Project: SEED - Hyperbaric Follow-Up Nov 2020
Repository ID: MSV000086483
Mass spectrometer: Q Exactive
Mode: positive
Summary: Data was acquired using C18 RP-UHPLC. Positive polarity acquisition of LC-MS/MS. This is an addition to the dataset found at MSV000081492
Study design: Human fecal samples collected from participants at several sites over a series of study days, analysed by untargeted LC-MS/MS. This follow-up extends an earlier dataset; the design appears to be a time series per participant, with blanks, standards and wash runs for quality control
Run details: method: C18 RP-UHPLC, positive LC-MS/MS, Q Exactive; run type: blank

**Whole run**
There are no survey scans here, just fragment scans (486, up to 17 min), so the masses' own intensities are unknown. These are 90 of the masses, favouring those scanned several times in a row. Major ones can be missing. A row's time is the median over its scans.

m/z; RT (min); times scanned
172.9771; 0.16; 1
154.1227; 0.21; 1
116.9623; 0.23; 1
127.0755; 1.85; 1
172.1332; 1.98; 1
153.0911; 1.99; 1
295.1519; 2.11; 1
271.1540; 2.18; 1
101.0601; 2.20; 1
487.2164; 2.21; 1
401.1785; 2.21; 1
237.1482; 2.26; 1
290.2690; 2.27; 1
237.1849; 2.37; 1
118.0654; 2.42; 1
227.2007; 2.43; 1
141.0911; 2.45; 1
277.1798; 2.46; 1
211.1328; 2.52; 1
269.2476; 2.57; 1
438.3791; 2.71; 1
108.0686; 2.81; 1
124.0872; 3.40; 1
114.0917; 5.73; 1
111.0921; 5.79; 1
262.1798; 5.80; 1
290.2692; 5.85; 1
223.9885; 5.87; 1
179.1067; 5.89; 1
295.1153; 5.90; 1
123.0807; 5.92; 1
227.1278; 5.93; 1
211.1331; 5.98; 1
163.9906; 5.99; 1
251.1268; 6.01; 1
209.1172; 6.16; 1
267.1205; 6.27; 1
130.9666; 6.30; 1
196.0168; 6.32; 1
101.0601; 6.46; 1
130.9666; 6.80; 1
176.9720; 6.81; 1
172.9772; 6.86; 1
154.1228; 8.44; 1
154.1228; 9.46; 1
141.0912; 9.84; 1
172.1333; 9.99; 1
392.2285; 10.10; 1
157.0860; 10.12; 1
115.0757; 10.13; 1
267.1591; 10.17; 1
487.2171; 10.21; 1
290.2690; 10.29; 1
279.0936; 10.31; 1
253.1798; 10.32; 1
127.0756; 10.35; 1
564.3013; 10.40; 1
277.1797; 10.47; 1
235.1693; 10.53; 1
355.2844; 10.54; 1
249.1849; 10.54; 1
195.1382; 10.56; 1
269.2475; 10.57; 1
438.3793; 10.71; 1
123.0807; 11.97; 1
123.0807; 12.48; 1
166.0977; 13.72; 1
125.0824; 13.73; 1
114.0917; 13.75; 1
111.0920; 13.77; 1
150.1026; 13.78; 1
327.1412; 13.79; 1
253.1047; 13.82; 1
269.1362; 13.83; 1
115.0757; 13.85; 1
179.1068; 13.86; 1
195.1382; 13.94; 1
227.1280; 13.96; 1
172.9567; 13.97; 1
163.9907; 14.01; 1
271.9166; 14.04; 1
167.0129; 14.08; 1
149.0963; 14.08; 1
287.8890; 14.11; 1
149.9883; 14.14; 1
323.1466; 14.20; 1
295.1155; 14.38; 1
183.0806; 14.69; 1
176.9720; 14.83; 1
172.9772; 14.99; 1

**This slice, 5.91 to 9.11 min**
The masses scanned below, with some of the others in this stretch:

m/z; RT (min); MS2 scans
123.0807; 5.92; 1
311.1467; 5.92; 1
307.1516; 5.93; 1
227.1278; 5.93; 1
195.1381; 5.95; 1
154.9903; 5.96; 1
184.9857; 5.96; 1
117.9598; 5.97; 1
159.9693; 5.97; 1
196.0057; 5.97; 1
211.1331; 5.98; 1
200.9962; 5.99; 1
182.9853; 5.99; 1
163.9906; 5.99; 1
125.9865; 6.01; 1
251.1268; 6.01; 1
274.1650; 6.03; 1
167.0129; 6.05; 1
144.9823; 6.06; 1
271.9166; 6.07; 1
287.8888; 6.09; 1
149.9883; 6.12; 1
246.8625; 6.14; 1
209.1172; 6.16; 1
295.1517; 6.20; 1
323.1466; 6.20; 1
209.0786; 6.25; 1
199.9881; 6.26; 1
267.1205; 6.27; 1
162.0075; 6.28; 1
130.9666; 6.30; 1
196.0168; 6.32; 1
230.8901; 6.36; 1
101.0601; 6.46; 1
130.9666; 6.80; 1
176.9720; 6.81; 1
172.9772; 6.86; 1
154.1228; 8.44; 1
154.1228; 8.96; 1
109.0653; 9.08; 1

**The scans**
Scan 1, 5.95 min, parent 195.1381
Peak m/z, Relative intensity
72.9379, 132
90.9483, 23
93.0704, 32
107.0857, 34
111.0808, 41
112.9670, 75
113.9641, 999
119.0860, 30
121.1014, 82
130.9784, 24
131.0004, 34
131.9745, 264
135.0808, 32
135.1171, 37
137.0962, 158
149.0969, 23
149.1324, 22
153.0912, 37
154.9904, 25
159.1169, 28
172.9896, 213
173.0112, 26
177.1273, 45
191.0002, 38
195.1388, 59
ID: The ion is C12H19O2+. Some main peaks are unassigned, so the spectrum may be mixed.

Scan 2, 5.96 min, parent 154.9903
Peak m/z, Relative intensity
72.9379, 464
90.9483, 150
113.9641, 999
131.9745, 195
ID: Likely inorganic or metal-containing ion. Confidence 0.80.

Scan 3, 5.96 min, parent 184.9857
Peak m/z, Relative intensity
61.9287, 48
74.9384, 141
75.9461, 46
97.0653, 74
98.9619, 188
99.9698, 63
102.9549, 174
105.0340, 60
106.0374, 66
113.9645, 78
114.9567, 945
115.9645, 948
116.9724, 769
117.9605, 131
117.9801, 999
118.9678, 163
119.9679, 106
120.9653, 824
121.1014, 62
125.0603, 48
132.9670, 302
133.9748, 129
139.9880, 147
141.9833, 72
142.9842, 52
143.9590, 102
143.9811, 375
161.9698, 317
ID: Likely inorganic or metal-containing ion. Confidence 0.80.

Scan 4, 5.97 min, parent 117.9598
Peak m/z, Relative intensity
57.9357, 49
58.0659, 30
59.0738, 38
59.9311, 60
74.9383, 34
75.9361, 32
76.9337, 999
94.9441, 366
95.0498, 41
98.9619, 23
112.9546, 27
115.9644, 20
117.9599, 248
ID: Likely inorganic or metal-containing ion. Confidence 0.80.

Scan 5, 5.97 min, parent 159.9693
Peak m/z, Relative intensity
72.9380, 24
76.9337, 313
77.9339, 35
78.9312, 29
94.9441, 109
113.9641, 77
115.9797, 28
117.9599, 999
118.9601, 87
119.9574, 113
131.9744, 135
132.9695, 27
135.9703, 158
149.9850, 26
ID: Likely inorganic or metal-containing ion. Confidence 0.80.

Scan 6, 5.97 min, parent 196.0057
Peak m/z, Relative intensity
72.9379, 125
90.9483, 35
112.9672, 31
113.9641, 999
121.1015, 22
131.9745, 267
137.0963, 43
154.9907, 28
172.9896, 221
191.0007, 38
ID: Likely inorganic or metal-containing ion. Confidence 0.80.

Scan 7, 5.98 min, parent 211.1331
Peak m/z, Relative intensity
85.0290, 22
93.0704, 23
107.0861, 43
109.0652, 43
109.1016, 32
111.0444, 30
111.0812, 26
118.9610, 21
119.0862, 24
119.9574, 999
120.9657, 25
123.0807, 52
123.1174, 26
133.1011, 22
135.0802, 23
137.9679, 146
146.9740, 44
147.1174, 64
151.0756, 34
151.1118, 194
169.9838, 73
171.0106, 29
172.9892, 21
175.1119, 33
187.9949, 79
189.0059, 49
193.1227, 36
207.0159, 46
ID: The ion is C12H19O3+. Another ion of the same compound would help confirm this. Some main peaks are unassigned, so the spectrum may be mixed.

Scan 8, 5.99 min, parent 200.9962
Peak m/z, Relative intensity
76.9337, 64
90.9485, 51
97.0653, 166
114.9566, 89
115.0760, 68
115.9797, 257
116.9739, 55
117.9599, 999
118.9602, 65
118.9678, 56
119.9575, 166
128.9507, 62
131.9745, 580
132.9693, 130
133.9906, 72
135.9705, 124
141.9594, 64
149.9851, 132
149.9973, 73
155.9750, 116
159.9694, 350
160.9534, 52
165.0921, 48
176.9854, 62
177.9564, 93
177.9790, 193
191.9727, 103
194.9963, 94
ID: Likely inorganic or metal-containing ion. Confidence 0.80.

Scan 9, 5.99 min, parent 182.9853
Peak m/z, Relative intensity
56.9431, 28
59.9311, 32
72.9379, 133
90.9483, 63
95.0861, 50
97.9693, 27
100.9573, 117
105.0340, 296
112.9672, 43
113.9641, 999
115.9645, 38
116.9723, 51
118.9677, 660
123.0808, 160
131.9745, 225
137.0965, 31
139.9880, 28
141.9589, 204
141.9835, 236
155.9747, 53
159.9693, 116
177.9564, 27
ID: Likely inorganic or metal-containing ion. Confidence 0.80.

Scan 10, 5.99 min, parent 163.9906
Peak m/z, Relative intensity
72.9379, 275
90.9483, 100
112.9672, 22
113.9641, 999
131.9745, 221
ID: Likely inorganic or metal-containing ion. Confidence 0.80.

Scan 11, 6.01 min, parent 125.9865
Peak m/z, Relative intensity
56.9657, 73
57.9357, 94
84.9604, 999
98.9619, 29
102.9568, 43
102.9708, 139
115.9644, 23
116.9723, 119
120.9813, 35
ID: Likely inorganic or metal-containing ion. Confidence 0.80.

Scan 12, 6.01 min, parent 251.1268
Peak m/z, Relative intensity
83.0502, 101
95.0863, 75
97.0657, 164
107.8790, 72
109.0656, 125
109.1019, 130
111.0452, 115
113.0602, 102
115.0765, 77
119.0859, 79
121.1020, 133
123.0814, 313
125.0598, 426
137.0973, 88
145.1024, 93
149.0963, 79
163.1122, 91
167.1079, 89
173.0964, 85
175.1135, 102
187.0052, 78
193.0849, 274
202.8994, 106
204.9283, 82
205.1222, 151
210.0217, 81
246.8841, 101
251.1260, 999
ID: Neutral losses: CH2O2 to 205.1222, C5H8O4 to 119.0859. Low-mass fragments fit 163.1122 C11H15O+, 149.0963 C10H13O+, 125.0598 C7H9O2+, 121.1020 C9H13+, 119.0859 C9H11+, 113.0602 C6H9O2+, 109.1019 C8H13+, 109.0656 C7H9O+. No formula scored well. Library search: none.

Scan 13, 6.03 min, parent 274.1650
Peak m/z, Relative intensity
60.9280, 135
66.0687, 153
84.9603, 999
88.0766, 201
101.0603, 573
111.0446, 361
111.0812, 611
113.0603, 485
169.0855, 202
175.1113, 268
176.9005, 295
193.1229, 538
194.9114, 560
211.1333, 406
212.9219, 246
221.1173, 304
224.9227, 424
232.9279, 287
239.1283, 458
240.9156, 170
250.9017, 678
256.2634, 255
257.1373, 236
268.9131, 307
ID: The ion is C13H24NO5+. A better scan would help confirm this.

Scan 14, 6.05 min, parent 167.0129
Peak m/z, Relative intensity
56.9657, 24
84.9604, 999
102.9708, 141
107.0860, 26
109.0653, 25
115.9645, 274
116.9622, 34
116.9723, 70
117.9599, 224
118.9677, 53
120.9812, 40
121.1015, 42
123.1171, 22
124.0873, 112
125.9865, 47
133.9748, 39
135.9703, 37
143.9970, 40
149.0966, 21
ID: Likely inorganic or metal-containing ion. Confidence 0.80.

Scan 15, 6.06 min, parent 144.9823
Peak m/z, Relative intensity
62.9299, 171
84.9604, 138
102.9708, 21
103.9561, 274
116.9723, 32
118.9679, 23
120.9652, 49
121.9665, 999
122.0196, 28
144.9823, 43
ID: Likely inorganic or metal-containing ion. Confidence 0.80.

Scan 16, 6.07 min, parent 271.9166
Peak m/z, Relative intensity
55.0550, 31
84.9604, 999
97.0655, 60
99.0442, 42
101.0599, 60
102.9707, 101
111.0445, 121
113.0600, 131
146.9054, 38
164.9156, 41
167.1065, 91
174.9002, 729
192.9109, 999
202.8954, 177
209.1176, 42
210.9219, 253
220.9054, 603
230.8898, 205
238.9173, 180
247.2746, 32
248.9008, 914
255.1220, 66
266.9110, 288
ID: Likely inorganic or metal-containing ion. Confidence 0.80.

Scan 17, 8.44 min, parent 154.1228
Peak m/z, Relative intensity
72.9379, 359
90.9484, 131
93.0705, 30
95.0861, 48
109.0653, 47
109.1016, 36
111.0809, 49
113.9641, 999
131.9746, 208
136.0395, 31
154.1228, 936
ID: The ion is C9H16NO+. Some main peaks are unassigned, so the spectrum may be mixed.

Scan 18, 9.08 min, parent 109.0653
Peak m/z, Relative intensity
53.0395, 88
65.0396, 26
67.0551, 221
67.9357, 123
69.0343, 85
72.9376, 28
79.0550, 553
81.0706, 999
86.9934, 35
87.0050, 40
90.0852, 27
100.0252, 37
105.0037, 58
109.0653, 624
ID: Likely formula C7H8O ([M+H]+, ion C7H9O+). Confidence 0.80.
Peak assignments: m/z 109.0653 precursor; m/z 81.0706 C6H9+ (CO lost); m/z 79.0550 C6H7+ (CH2O lost); m/z 69.0343 C4H5O+ (C3H4 lost); m/z 67.0551 C5H7+ (C2H2O lost); m/z 53.0395 C4H5+ (C3H4O lost)

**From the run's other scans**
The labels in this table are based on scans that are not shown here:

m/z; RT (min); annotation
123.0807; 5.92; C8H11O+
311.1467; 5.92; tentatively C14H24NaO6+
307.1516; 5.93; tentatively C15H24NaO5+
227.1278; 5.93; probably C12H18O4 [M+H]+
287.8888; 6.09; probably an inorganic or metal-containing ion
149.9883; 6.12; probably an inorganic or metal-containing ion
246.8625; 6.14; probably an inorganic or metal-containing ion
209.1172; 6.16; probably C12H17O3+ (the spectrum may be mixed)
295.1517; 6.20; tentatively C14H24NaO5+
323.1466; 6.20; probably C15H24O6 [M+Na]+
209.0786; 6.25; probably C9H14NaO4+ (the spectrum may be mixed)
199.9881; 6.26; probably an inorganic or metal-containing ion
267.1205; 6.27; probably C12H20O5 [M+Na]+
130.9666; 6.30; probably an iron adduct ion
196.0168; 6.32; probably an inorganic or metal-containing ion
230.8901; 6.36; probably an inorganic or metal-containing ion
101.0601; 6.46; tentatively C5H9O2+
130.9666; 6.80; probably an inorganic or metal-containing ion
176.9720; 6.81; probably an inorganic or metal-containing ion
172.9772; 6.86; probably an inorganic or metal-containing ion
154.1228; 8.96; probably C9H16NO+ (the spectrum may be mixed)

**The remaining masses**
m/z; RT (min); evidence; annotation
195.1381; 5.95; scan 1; probably C12H19O2+ (the spectrum may be mixed)
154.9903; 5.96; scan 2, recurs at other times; probably an inorganic or metal-containing ion (perhaps background, or a peak's tail)
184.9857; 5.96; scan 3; probably an inorganic or metal-containing ion
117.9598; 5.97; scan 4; probably an inorganic or metal-containing ion
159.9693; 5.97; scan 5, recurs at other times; probably an inorganic or metal-containing ion (perhaps background, or a peak's tail)
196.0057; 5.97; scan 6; probably an inorganic or metal-containing ion
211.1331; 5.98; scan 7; probably C12H19O3+ (the spectrum may be mixed)
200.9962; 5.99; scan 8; probably an inorganic or metal-containing ion
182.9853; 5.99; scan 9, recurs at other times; probably an inorganic or metal-containing ion (perhaps background, or a peak's tail)
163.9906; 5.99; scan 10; probably an inorganic or metal-containing ion
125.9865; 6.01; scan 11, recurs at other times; probably an inorganic or metal-containing ion (perhaps background, or a peak's tail)
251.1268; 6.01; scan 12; no label
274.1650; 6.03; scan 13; probably C13H24NO5+
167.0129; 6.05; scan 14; probably an inorganic or metal-containing ion
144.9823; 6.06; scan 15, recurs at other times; probably an inorganic or metal-containing ion (perhaps background, or a peak's tail)
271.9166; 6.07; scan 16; probably an inorganic or metal-containing ion
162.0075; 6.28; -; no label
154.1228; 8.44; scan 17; probably C9H16NO+ (the spectrum may be mixed)
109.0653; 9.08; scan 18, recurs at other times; probably C7H8O [M+H]+ (perhaps background, or a peak's tail)